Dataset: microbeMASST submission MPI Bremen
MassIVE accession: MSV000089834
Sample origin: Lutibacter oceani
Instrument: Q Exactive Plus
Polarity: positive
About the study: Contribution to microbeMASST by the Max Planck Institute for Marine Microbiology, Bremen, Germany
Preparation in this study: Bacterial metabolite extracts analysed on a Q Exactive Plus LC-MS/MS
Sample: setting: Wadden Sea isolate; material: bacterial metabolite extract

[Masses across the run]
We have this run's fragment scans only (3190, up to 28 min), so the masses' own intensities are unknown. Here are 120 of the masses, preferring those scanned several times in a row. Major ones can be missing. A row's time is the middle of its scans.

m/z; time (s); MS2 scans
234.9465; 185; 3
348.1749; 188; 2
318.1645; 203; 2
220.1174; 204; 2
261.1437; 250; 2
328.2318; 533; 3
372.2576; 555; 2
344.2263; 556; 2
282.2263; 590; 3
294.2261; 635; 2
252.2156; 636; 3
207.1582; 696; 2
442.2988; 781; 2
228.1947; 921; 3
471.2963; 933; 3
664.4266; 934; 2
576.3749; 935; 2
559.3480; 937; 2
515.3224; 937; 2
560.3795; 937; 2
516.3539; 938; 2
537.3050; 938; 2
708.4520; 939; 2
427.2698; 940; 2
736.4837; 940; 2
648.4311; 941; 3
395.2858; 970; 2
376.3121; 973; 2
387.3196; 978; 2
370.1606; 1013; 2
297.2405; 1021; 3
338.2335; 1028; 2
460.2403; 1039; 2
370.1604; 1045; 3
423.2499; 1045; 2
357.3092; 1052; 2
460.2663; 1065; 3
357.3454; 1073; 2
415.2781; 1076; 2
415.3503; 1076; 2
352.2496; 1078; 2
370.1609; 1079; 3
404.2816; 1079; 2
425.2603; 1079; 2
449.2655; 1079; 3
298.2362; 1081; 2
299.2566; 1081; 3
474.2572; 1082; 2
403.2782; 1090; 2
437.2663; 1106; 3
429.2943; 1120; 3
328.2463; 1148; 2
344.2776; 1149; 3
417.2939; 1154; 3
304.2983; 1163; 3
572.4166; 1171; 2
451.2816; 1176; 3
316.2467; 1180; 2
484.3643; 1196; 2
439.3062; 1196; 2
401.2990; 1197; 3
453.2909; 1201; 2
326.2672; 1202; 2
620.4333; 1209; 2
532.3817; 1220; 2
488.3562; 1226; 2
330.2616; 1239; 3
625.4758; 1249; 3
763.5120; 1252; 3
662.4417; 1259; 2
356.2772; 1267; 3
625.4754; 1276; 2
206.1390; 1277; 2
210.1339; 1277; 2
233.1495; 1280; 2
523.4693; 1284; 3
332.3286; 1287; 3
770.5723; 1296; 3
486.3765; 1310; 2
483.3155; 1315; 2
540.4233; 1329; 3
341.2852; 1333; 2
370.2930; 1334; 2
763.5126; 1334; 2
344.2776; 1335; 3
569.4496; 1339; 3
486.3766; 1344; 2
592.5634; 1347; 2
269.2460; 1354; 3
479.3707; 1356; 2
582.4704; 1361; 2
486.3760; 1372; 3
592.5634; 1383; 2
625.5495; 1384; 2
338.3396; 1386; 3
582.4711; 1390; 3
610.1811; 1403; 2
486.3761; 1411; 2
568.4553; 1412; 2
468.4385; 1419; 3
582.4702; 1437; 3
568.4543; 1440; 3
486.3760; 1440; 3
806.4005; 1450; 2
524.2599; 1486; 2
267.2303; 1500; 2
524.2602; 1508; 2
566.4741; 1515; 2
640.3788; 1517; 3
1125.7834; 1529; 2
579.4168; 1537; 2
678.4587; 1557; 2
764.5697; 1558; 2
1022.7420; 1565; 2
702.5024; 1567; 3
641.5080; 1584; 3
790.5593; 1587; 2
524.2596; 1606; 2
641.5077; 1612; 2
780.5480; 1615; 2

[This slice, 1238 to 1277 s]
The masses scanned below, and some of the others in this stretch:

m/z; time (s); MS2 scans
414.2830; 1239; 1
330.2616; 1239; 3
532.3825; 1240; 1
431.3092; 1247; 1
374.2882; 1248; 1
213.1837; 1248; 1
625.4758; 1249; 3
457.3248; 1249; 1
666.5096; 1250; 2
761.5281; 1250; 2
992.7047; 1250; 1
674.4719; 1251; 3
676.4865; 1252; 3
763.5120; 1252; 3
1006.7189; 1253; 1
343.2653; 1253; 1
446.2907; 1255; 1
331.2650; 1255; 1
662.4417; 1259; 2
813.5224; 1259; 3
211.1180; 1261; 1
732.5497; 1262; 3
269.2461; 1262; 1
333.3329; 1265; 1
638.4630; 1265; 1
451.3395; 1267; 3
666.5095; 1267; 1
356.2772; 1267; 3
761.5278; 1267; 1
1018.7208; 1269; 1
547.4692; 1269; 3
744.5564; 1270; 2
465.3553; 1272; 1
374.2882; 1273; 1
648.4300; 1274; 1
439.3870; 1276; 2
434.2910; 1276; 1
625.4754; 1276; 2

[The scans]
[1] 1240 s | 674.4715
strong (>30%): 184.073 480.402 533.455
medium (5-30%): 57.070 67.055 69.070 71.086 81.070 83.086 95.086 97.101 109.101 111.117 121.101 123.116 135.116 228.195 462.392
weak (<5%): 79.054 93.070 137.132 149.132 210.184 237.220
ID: The ion is C36H69NO8P+. Class: Glycerophospholipids.
Peak assignments: 57.070 = C4H9+ | 67.055 = C5H7+ | 69.070 = C5H9+ | 71.086 = C5H11+ | 81.070 = C6H9+ | 83.086 = C6H11+ | 93.070 = C7H9+ | 95.086 = C7H11+ | 97.101 = C7H13+ | 109.101 = C8H13+ | 111.117 = C8H15+ | 121.101 = C9H13+ | 123.116 = C9H15+ | 135.116 = C10H15+ | 137.132 = C10H17+ | 149.132 = C11H17+ | 184.073 = C5H15NO4P+ | 210.184 = C13H24NO+ | 228.195 = C13H26NO2+ | 237.220 = C16H29O+ | 462.392 = C29H52NO3+ | 480.402 = C29H54NO4+ | 533.455 = C34H61O4+

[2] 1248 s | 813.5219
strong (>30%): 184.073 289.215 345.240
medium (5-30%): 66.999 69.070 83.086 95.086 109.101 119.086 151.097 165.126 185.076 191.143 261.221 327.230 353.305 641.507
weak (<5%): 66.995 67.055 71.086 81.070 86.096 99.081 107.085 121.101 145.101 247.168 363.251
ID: Low-mass fragments fit 119.086 C9H11+, 109.101 C8H13+, 95.086 C7H11+, 83.086 C6H11+, 69.070 C5H9+.

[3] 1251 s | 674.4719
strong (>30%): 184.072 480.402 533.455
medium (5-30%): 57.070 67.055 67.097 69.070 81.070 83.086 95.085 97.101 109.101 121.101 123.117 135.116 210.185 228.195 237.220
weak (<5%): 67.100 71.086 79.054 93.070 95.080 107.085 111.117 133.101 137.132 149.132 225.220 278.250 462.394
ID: The ion is C36H69NO8P+. Class: Glycerophospholipids.
Peak assignments: 57.070 = C4H9+ | 67.055 = C5H7+ | 69.070 = C5H9+ | 81.070 = C6H9+ | 83.086 = C6H11+ | 93.070 = C7H9+ | 95.085 = C7H11+ | 97.101 = C7H13+ | 107.085 = C8H11+ | 109.101 = C8H13+ | 111.117 = C8H15+ | 121.101 = C9H13+ | 123.117 = C9H15+ | 135.116 = C10H15+ | 137.132 = C10H17+ | 149.132 = C11H17+ | 184.072 = C5H15NO4P+ | 210.185 = C13H24NO+ | 228.195 = C13H26NO2+ | 237.220 = C16H29O+ | 462.394 = C29H52NO3+ | 480.402 = C29H54NO4+ | 533.455 = C34H61O4+

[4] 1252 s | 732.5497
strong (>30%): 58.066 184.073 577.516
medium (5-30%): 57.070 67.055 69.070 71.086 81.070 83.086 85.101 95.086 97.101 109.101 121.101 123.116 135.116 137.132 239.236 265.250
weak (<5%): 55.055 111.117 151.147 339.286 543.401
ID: Likely formula C40H78NO8P ([M+H]+, ion C40H79NO8P+). Class: Glycerophospholipids.
Peak assignments: 57.070 = C4H9+ | 58.066 = C3H8N+ | 67.055 = C5H7+ | 69.070 = C5H9+ | 71.086 = C5H11+ | 81.070 = C6H9+ | 83.086 = C6H11+ | 85.101 = C6H13+ | 95.086 = C7H11+ | 97.101 = C7H13+ | 109.101 = C8H13+ | 121.101 = C9H13+ | 123.116 = C9H15+ | 135.116 = C10H15+ | 137.132 = C10H17+ | 184.073 = C5H15NO4P+ | 239.236 = C16H31O+ | 577.516 = C37H69O4+
Ranked candidates for C40H78NO8P [M+H]+: 0.19 PE-NMe(18:0/16:1(9Z)), CCCCCCC=CCCCCCCCC(=O)OC(COC(=O)CCCCCCCCCCCCCCCCC)COP(=O)(O)OCCNC | 0.16 PE-NMe(16:1(9Z)/18:0), CCCCCCC=CCCCCCCCC(=O)OCC(COP(=O)(O)OCCNC)OC(=O)CCCCCCCCCCCCCCCCC | 0.65 something else

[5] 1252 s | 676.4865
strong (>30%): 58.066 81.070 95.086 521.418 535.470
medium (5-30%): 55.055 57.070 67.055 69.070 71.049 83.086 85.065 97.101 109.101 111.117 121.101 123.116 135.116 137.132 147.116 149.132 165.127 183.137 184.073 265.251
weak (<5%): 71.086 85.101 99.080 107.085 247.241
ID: The ion is C36H71NO8P+. Class: Glycerophospholipids.
Peak assignments: 55.055 = C4H7+ | 57.070 = C4H9+ | 58.066 = C3H8N+ | 67.055 = C5H7+ | 69.070 = C5H9+ | 71.049 = C4H7O+ | 71.086 = C5H11+ | 81.070 = C6H9+ | 83.086 = C6H11+ | 85.065 = C5H9O+ | 95.086 = C7H11+ | 97.101 = C7H13+ | 109.101 = C8H13+ | 111.117 = C8H15+ | 121.101 = C9H13+ | 123.116 = C9H15+ | 135.116 = C10H15+ | 137.132 = C10H17+ | 147.116 = C11H15+ | 149.132 = C11H17+ | 165.127 = C11H17O+ | 183.137 = C11H19O2+ | 184.073 = C5H15NO4P+ | 265.251 = C18H33O+ | 521.418 = C32H57O5+ | 535.470 = C34H63O4+

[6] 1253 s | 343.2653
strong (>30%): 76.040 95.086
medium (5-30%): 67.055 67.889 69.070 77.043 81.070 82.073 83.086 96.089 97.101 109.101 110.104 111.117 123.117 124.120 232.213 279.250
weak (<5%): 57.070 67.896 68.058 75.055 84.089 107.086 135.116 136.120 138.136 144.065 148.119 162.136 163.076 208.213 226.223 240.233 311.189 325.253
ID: The ion is C19H36NO4+. Class: Carboxylic acids and derivatives. What was isolated is the M+1 isotope of that ion.

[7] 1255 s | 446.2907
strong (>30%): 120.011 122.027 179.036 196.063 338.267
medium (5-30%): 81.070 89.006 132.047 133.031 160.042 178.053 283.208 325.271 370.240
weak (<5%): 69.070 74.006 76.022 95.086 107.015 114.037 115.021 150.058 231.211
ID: Best ion formula, uncertain: C23H44NO5S+.
Peak assignments: 81.070 = C6H9+ | 89.006 = C3H5OS+ | 95.086 = C7H11+ | 120.011 = C3H6NO2S+ | 122.027 = C3H8NO2S+ | 132.047 = C5H10NOS+ | 133.031 = C5H9O2S+ | 160.042 = C6H10NO2S+ | 178.053 = C6H12NO3S+ | 179.036 = C6H11O4S+ | 196.063 = C6H14NO4S+ | 231.211 = C17H27+ | 283.208 = C17H31OS+ | 338.267 = C20H36NO3+ | 370.240 = C20H36NO3S+

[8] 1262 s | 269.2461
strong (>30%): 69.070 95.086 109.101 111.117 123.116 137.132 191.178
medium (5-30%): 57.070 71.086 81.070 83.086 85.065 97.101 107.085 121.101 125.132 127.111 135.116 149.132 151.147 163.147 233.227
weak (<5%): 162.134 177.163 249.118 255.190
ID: Likely formula C17H32O2 ([M+H]+, ion C17H33O2+).
Peak assignments: 57.070 = C4H9+ | 69.070 = C5H9+ | 71.086 = C5H11+ | 81.070 = C6H9+ | 83.086 = C6H11+ | 85.065 = C5H9O+ | 95.086 = C7H11+ | 97.101 = C7H13+ | 107.085 = C8H11+ | 109.101 = C8H13+ | 111.117 = C8H15+ | 121.101 = C9H13+ | 123.116 = C9H15+ | 125.132 = C9H17+ | 127.111 = C8H15O+ | 135.116 = C10H15+ | 137.132 = C10H17+ | 151.147 = C11H19+ | 233.227 = C17H29+
Ranked candidates for C17H32O2 [M+H]+: 0.16 CC(O)CC1C(C)(O)CCC2C(C)(C)CCCC21C | 0.84 something else

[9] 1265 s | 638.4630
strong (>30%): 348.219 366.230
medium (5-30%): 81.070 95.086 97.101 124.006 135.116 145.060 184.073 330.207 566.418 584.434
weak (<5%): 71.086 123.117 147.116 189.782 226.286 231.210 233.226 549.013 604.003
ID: Best ion formula, uncertain: C33H67NO8P+. What was isolated is the M+2 isotope of that ion.

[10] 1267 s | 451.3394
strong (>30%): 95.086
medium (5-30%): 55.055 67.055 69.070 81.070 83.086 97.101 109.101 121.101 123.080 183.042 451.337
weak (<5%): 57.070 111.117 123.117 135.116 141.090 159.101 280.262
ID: The ion is C27H47O5+.
Peak assignments: 55.055 = C4H7+ | 67.055 = C5H7+ | 69.070 = C5H9+ | 81.070 = C6H9+ | 83.086 = C6H11+ | 95.086 = C7H11+ | 97.101 = C7H13+ | 109.101 = C8H13+ | 121.101 = C9H13+ | 123.080 = C8H11O+ | 123.117 = C9H15+ | 451.337 = precursor

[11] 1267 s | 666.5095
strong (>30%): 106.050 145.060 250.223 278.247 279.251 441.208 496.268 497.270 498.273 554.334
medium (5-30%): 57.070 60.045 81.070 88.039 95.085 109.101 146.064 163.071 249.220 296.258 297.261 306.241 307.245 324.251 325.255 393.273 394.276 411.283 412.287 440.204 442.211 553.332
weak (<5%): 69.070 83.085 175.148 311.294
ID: The ion is C38H69N2O7+. What was isolated is the M+1 isotope of that ion.

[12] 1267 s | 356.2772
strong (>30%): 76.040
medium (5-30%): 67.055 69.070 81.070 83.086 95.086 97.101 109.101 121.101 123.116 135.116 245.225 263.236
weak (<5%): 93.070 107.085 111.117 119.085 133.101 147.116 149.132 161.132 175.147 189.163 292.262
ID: Level 3: related to the [M+H]+ ion of 3-hydroxyhexadecanoyl glycine, CCCCCCCCCCCCCC(O)CC(=O)NCC(=O)O, with +C2H2 (+26.0157 Da). Formula C20H37NO4, [M+H]+. Likely change: C2H2 more (two carbons and a double bond). Treat the relationship as a lead only.
Peak assignments: 67.055 = C5H7+ | 69.070 = C5H9+ | 76.040 = C2H6NO2+ | 81.070 = C6H9+ | 83.086 = C6H11+ | 93.070 = C7H9+ | 95.086 = C7H11+ | 97.101 = C7H13+ | 107.085 = C8H11+ | 109.101 = C8H13+ | 111.117 = C8H15+ | 119.085 = C9H11+ | 121.101 = C9H13+ | 123.116 = C9H15+ | 133.101 = C10H13+ | 135.116 = C10H15+ | 147.116 = C11H15+ | 149.132 = C11H17+ | 161.132 = C12H17+ | 175.147 = C13H19+ | 189.163 = C14H21+ | 245.225 = C18H29+ | 263.236 = C18H31O+ | 292.262 = C19H34NO+

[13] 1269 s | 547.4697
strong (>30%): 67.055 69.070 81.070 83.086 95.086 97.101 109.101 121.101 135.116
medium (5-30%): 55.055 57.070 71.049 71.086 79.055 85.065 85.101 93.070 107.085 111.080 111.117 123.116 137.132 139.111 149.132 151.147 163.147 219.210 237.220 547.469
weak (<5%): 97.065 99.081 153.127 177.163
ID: The ion is C35H63O4+. Class: Glycerolipids.
Peak assignments: 55.055 = C4H7+ | 57.070 = C4H9+ | 67.055 = C5H7+ | 69.070 = C5H9+ | 71.049 = C4H7O+ | 71.086 = C5H11+ | 79.055 = C6H7+ | 81.070 = C6H9+ | 83.086 = C6H11+ | 85.065 = C5H9O+ | 85.101 = C6H13+ | 93.070 = C7H9+ | 95.086 = C7H11+ | 97.065 = C6H9O+ | 97.101 = C7H13+ | 107.085 = C8H11+ | 109.101 = C8H13+ | 111.080 = C7H11O+ | 111.117 = C8H15+ | 121.101 = C9H13+ | 123.116 = C9H15+ | 135.116 = C10H15+ | 137.132 = C10H17+ | 139.111 = C9H15O+ | 149.132 = C11H17+ | 151.147 = C11H19+ | 153.127 = C10H17O+ | 163.147 = C12H19+ | 219.210 = C16H27+ | 237.220 = C16H29O+ | 547.469 = precursor

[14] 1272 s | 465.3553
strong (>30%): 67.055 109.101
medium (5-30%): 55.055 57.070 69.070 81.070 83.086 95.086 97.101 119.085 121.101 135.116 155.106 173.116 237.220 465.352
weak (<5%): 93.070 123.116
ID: Best ion formula, uncertain: C28H49O5+. Possibly formed in the source.
Peak assignments: 55.055 = C4H7+ | 57.070 = C4H9+ | 67.055 = C5H7+ | 69.070 = C5H9+ | 81.070 = C6H9+ | 83.086 = C6H11+ | 95.086 = C7H11+ | 97.101 = C7H13+ | 109.101 = C8H13+ | 119.085 = C9H11+ | 121.101 = C9H13+ | 135.116 = C10H15+ | 155.106 = C9H15O2+ | 173.116 = C9H17O3+ | 465.352 = precursor

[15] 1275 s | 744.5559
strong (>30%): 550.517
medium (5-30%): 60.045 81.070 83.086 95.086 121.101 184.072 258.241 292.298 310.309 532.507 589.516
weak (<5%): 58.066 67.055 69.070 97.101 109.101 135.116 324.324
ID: Likely formula C41H77NO10 ([M+H]+, ion C41H78NO10+). A better scan would help confirm this.
Peak assignments: 60.045 = C2H6NO+ | 67.055 = C5H7+ | 69.070 = C5H9+ | 81.070 = C6H9+ | 83.086 = C6H11+ | 95.086 = C7H11+ | 97.101 = C7H13+ | 109.101 = C8H13+ | 121.101 = C9H13+ | 135.116 = C10H15+ | 258.241 = C15H32NO2+ | 292.298 = C20H38N+ | 310.309 = C20H40NO+ | 532.507 = C35H66NO2+ | 550.517 = C35H68NO3+ | 589.516 = C38H69O4+

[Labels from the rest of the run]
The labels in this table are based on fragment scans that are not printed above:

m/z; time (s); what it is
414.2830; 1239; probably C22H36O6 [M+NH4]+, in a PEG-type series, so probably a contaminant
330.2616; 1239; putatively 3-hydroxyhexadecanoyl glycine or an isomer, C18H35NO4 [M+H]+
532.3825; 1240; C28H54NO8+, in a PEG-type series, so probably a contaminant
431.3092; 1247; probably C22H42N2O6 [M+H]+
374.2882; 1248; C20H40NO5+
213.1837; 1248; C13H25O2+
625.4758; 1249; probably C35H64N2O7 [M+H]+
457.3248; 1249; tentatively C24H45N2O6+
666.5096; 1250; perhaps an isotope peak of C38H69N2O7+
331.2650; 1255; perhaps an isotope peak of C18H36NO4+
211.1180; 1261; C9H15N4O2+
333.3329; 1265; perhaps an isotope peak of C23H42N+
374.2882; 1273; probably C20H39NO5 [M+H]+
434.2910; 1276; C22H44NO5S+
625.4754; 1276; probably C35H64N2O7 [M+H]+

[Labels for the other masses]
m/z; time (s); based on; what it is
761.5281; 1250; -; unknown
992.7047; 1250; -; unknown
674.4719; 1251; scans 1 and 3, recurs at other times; C36H69NO8P+ (perhaps background, or a peak's tail)
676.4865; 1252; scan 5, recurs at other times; C36H71NO8P+ (perhaps background, or a peak's tail)
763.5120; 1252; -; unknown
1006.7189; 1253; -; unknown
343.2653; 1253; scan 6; perhaps an isotope peak of C19H36NO4+
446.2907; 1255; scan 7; tentatively C23H44NO5S+
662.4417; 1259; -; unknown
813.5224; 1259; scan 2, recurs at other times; unknown (perhaps background, or a peak's tail)
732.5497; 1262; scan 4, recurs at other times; probably C40H78NO8P [M+H]+ (perhaps background, or a peak's tail)
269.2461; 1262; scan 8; probably C17H32O2 [M+H]+
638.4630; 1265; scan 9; perhaps an isotope peak of C33H67NO8P+
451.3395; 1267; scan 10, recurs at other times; C27H47O5+ (perhaps background, or a peak's tail)
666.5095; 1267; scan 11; perhaps an isotope peak of C38H69N2O7+
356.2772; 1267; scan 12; probably C20H37NO4 [M+H]+, in a PEG-type series, so probably a contaminant
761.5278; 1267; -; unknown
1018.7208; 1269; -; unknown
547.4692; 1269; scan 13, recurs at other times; C35H63O4+ (perhaps background, or a peak's tail)
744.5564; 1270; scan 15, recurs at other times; probably C41H77NO10 [M+H]+ (perhaps background, or a peak's tail)
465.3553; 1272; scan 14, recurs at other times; tentatively C28H49O5+ (perhaps background, or a peak's tail)
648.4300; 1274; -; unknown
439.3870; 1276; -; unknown